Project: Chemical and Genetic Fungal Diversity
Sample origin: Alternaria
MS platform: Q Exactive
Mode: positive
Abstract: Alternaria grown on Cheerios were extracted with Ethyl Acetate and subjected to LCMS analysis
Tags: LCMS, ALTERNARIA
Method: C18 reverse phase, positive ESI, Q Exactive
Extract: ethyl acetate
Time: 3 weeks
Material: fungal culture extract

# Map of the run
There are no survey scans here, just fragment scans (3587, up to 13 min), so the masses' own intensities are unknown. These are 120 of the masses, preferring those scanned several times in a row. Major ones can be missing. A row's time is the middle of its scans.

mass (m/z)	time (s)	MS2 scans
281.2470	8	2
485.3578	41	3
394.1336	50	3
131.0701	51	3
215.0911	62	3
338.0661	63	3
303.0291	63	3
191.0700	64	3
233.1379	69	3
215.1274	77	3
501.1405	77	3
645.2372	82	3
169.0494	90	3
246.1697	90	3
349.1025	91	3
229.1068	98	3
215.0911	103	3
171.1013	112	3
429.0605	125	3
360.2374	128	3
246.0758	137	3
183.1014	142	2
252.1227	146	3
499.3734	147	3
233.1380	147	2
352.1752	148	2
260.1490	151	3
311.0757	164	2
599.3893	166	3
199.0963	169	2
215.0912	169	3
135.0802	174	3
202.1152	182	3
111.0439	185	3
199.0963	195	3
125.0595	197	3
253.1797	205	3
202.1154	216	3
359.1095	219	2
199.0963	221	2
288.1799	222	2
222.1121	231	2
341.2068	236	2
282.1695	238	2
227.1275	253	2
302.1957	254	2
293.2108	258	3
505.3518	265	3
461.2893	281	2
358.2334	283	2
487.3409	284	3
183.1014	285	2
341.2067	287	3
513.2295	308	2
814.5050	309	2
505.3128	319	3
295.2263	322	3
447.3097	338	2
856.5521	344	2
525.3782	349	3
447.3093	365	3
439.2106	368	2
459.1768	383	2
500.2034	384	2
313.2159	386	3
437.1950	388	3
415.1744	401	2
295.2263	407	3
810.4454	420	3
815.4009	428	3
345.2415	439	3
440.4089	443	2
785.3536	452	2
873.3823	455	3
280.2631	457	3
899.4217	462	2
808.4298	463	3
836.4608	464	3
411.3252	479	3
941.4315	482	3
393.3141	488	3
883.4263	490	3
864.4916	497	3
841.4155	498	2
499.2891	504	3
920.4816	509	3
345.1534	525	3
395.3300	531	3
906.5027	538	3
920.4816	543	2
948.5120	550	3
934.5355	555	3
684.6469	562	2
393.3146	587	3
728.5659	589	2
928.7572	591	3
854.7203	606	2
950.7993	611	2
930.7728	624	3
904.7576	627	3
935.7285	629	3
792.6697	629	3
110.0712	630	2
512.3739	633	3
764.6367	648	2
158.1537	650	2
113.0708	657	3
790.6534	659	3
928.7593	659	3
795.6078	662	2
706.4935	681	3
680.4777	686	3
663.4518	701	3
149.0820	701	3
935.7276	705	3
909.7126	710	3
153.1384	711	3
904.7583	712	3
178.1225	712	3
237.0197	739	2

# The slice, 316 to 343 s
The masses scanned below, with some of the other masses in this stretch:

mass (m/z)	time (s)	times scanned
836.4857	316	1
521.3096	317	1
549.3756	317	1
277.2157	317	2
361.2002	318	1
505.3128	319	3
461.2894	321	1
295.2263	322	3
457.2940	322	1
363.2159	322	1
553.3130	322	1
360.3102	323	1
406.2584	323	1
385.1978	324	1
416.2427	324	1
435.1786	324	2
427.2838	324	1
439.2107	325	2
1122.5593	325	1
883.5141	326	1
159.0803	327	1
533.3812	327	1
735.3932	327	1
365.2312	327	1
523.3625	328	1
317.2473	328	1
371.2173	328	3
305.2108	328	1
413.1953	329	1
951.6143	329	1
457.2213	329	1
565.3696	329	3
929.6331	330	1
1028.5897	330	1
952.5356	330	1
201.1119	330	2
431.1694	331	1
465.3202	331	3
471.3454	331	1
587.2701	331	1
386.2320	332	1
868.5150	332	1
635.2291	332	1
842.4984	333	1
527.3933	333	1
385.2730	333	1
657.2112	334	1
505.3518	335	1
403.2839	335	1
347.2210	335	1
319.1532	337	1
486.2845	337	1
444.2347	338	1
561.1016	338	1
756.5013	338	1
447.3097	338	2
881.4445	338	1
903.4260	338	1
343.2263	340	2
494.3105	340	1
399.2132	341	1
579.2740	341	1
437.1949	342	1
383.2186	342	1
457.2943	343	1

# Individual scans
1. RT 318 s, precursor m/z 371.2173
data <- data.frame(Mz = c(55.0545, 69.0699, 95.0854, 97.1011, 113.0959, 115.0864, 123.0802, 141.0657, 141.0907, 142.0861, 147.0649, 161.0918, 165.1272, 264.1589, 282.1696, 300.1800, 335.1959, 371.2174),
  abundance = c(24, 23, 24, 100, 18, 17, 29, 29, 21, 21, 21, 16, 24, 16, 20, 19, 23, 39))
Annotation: Level 4: C18H30N2O6 | [M+H]+.

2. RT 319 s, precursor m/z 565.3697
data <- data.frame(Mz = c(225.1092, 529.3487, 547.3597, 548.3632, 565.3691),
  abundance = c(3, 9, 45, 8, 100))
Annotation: Neutral losses: H2O to 547.3597, 2 H2O to 529.3487. C30H54NaO8+; most likely C30H54O8 as [M+Na]+. No structure assigned. Estimated probability 0.86. Likely class: Prenol lipids.

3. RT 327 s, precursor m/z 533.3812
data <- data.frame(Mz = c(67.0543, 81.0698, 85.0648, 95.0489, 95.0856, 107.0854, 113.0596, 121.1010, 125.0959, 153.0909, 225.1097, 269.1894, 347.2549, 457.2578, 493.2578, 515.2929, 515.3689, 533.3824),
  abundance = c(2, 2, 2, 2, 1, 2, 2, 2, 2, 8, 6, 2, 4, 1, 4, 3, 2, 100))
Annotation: C30H54NaO6+; most likely C30H54O6 as [M+Na]+. No structure assigned. This scan alone may not settle the call. Estimated probability 0.72.

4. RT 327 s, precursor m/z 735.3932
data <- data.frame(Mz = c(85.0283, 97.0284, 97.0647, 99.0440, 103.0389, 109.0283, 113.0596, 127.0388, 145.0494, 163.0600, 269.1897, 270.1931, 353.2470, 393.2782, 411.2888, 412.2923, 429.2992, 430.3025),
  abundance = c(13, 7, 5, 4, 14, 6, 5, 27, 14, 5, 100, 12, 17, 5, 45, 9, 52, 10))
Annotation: Neutral losses: C12H20O10 to 411.2888. C39H59O13+; most likely C39H58O13 as [M+H]+. No structure assigned. Estimated probability 0.87.

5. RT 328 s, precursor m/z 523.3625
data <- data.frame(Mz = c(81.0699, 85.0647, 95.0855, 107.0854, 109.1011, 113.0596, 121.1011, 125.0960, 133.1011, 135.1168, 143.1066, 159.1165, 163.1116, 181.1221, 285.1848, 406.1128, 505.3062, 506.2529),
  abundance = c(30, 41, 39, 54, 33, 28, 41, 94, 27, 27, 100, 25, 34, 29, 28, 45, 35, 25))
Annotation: C30H51O7+; most likely C30H50O7 as [M+H]+. No structure assigned. Estimated probability 0.84.

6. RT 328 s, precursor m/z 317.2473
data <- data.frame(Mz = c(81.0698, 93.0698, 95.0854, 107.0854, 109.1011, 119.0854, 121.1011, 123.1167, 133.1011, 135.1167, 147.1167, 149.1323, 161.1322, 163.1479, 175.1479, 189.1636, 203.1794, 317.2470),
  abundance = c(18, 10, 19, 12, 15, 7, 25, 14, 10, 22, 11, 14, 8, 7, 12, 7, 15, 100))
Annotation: The ion is C21H33O2+. Estimated probability 1.00.

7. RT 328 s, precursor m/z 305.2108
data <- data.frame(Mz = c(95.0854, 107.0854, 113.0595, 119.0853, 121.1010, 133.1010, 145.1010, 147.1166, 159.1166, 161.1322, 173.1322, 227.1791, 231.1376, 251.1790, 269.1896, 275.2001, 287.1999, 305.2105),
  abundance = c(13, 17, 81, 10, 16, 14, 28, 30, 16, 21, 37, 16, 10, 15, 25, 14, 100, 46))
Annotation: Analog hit: 3a,4b,7a-trihydroxy-5b-cholanoic acid | CC(CCC(=O)O)C1CCC2C3C(O)CC4C(O)C(O)CCC4(C)C3CCC12C | [M+H-2H2O]+ | delta -68.0626 | -C5H8. Ion formula C19H29O3+. The link is tentative.

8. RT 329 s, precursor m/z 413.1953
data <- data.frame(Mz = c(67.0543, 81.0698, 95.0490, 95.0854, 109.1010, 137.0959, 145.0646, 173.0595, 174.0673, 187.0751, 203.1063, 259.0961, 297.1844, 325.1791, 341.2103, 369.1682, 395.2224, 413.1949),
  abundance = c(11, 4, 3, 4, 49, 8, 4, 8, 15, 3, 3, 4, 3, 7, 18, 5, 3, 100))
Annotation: C24H29O6+; most likely C24H28O6 as [M+H]+. No structure assigned. Estimated probability 0.88.

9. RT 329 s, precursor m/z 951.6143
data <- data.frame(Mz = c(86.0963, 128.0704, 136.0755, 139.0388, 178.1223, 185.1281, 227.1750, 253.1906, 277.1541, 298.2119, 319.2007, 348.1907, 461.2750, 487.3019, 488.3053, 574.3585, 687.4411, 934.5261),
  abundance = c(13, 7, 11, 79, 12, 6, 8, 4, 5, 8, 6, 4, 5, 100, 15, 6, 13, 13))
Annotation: Low-mass fragments fit 139.0388 C7H7O3+, 136.0755 C8H10NO+, 128.0704 C6H10NO2+, 86.0963 C5H12N+. No formula scored well. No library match.

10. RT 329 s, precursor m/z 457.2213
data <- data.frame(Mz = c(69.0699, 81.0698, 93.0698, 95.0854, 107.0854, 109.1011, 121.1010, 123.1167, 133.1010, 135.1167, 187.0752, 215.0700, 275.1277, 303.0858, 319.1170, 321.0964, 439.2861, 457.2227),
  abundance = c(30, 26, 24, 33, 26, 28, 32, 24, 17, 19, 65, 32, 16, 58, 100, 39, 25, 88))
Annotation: Best ion formula, uncertain: C26H33O7+. Estimated probability 0.83.

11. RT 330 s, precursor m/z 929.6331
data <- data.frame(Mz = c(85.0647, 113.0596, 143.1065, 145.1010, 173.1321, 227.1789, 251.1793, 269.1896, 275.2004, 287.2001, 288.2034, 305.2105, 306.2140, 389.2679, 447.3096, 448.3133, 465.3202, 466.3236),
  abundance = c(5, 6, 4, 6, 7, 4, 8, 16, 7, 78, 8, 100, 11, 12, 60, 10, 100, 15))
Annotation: The ion is C54H89O12+. Estimated probability 0.95. Likely class: Steroids and steroid derivatives.

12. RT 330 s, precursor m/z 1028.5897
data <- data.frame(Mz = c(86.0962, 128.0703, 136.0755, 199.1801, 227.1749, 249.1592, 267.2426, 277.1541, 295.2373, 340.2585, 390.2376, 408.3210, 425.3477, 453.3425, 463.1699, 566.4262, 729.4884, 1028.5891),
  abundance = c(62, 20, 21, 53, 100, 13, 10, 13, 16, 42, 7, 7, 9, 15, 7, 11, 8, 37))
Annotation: Low-mass fragments fit 136.0755 C8H10NO+, 128.0703 C6H10NO2+, 86.0962 C5H12N+. Possible markers: 136.0755 (tyrosine immonium), 86.0962 (leucine or isoleucine immonium). No formula scored well. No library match.

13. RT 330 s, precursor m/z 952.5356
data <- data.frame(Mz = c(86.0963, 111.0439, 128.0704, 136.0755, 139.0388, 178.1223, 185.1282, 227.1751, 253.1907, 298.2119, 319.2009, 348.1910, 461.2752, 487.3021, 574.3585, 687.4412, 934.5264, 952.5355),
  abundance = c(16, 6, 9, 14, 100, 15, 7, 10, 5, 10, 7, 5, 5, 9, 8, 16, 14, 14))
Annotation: Neutral losses: H2O to 934.5264. Low-mass fragments fit 139.0388 C7H7O3+, 136.0755 C8H10NO+, 128.0704 C6H10NO2+, 111.0439 C6H7O2+, 86.0963 C5H12N+. Possible markers: 86.0963 (leucine or isoleucine immonium). No formula scored well. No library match.

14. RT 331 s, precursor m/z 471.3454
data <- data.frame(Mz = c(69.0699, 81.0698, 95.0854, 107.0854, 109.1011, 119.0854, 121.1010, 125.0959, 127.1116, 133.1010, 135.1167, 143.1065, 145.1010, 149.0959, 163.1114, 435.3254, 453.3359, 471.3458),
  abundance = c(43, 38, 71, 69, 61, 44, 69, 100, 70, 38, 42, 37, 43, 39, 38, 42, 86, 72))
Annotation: The ion is C30H47O4+. Estimated probability 1.00.

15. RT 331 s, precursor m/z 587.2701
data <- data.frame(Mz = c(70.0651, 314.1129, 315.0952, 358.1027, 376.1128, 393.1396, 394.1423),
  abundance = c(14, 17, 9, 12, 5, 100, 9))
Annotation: Low-mass fragments fit 70.0651 C4H8N+. Ranked ion formulas (unconfirmed): C29H39N4O9+, score 0.18. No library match.

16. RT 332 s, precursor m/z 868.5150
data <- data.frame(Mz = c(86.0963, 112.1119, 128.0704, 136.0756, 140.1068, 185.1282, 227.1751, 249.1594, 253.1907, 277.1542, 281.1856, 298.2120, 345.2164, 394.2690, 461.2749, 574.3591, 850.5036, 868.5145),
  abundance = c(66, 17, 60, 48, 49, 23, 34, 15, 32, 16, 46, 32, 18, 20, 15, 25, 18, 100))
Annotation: Neutral losses: H2O to 850.5036. Low-mass fragments fit 140.1068 C8H14NO+, 136.0756 C8H10NO+, 128.0704 C6H10NO2+, 112.1119 C7H14N+, 86.0963 C5H12N+. Possible markers: 136.0756 (tyrosine immonium), 86.0963 (leucine or isoleucine immonium). No formula scored well. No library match.

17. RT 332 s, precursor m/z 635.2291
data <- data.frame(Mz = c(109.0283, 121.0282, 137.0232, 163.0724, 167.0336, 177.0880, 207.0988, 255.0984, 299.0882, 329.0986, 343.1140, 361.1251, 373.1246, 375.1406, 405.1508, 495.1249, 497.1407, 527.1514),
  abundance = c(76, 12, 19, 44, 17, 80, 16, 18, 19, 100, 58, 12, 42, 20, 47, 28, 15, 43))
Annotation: Low-mass fragments fit 109.0283 C6H5O2+. No formula scored well. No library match.

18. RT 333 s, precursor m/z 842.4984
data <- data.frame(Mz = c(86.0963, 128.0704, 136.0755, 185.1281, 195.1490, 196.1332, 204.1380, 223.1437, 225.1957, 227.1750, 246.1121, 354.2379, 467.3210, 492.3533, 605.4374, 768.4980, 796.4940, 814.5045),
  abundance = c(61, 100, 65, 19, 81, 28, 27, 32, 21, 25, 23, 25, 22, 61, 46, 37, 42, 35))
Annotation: Neutral losses: CO to 814.5045, CH2O2 to 796.4940, C2H2O3 to 768.4980. Low-mass fragments fit 136.0755 C8H10NO+, 128.0704 C6H10NO2+, 86.0963 C5H12N+. Possible markers: 136.0755 (tyrosine immonium), 86.0963 (leucine or isoleucine immonium). No formula scored well. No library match.

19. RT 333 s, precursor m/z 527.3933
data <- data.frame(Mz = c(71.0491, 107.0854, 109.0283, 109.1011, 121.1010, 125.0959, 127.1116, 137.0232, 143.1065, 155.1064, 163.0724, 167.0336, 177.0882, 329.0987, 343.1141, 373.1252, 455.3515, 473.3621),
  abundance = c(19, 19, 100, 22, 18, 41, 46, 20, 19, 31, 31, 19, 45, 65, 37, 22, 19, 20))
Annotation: Neutral losses: 3 H2O to 473.3621. Best ion formula, uncertain: C30H55O7+. This ion alone may not settle the call. Estimated probability 0.85.

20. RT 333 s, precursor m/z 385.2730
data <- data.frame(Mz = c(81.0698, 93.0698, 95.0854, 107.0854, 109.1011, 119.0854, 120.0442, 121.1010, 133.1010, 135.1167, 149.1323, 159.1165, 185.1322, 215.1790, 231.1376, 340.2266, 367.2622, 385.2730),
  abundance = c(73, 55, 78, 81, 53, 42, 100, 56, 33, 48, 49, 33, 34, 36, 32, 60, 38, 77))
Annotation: Neutral losses: H2O to 367.2622. [M+H-H2O]+ of C25H38O4, probably terpestacin, CC1=CCC2(C)C(=O)C(O)=C(C(C)CO)C2CC=C(C)C(O)CCC(C)=CCC1. Estimated probability 0.76. Likely class: Prenol lipids.
Chance of each structure for C25H38O4 [M+H-H2O]+:
terpestacin, CC1=CCC2(C)C(=O)C(O)=C(C(C)CO)C2CC=C(C)C(O)CCC(C)=CCC1 (0.76)
something else (0.24)

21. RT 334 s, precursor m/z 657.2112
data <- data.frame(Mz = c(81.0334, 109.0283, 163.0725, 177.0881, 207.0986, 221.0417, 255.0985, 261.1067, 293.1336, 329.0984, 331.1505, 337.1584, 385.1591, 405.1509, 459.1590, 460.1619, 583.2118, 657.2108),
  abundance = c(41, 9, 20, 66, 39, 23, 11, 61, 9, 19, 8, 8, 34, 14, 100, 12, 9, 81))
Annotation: Low-mass fragments fit 109.0283 C6H5O2+, 81.0334 C5H5O+. No formula scored well. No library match.

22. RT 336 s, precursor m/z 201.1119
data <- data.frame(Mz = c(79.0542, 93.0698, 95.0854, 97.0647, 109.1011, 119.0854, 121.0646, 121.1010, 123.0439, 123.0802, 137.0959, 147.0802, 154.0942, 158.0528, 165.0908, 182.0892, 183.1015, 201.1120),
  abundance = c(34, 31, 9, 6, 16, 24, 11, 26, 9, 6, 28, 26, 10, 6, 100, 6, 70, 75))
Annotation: C10H17O4+; most likely C10H16O4 as [M+H]+. No structure assigned. Estimated probability 0.95.

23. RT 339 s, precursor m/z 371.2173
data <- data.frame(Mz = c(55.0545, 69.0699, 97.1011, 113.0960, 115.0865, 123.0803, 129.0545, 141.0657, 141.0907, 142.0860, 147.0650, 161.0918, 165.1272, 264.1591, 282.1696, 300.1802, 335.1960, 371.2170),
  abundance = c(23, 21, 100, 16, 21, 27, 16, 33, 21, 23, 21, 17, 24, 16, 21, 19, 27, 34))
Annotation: Neutral losses: 2 H2O to 335.1960. Best ion formula, uncertain: C21H32NaO4+. This scan alone may not settle the call. Estimated probability 0.60.

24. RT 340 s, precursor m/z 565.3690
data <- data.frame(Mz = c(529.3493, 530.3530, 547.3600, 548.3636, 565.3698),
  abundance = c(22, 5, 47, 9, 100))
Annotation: Neutral losses: 2 H2O to 529.3493. C30H54NaO8+; most likely C30H54O8 as [M+Na]+. No structure assigned. Estimated probability 0.85.

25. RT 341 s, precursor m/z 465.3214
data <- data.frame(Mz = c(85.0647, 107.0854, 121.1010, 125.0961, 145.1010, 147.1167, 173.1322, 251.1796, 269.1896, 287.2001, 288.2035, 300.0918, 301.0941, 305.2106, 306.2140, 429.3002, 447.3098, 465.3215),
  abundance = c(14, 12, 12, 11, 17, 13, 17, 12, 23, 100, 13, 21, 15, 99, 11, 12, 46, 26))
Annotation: C27H45O6+; most likely C27H44O6 as [M+H]+. No structure assigned. Estimated probability 0.97. Likely class: Steroids and steroid derivatives.

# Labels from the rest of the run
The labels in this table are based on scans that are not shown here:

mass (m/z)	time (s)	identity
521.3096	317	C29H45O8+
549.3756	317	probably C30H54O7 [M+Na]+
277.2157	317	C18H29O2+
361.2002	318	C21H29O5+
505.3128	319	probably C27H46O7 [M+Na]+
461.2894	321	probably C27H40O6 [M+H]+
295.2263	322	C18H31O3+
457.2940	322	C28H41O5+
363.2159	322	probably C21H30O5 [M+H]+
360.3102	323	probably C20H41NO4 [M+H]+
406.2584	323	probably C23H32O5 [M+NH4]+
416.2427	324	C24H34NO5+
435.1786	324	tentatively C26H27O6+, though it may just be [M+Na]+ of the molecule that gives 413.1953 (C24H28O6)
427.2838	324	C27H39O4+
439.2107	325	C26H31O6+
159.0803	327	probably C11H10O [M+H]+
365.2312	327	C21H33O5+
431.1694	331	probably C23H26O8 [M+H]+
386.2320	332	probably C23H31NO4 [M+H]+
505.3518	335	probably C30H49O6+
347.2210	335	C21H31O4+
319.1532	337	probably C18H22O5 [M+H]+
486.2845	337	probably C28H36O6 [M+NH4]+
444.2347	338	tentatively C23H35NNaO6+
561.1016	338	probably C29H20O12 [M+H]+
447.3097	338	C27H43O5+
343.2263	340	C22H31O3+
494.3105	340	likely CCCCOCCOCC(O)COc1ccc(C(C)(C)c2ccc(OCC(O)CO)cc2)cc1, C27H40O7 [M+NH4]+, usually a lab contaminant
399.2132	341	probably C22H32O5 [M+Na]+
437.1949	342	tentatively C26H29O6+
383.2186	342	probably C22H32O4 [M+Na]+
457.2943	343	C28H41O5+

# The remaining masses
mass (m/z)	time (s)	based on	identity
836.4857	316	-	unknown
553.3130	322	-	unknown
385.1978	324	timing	probably [M+Na]+ of the molecule that gives 363.2159 (C21H30O5)
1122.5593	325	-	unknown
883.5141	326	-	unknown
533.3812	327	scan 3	probably C30H54O6 [M+Na]+
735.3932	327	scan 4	probably C39H58O13 [M+H]+
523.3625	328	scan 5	probably C30H50O7 [M+H]+
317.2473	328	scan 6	C21H33O2+
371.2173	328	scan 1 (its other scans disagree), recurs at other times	probably C18H30N2O6 [M+H]+ (perhaps background, or a peak's tail)
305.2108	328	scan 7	C19H29O3+
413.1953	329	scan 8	probably C24H28O6 [M+H]+
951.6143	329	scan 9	unknown
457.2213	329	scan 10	tentatively C26H33O7+
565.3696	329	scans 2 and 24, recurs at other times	probably C30H54O8 [M+Na]+ (perhaps background, or a peak's tail)
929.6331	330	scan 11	C54H89O12+
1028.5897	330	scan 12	unknown
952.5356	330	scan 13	unknown
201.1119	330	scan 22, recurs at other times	probably C10H16O4 [M+H]+ (perhaps background, or a peak's tail)
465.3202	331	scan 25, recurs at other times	probably C27H44O6 [M+H]+ (perhaps background, or a peak's tail)
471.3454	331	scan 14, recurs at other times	C30H47O4+ (perhaps background, or a peak's tail)
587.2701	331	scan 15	unknown
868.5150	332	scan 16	unknown
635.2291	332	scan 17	unknown
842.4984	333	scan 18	unknown
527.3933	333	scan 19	tentatively C30H55O7+
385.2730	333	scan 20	likely terpestacin, C25H38O4 [M+H-H2O]+
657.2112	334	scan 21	unknown
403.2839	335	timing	probably [M+H]+ of the molecule that gives 385.2730 (likely terpestacin)
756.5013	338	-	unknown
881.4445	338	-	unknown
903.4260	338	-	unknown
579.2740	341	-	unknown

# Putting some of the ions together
- At 322 s, 2 masses probably come from one molecule, C21H30O5: 363.2159 [M+H]+ and 385.1978 [M+Na]+.
- At 333 s, 2 masses probably come from one molecule, likely terpestacin (C25H38O4): 385.2730 [M+H-H2O]+ and 403.2839 [M+H]+.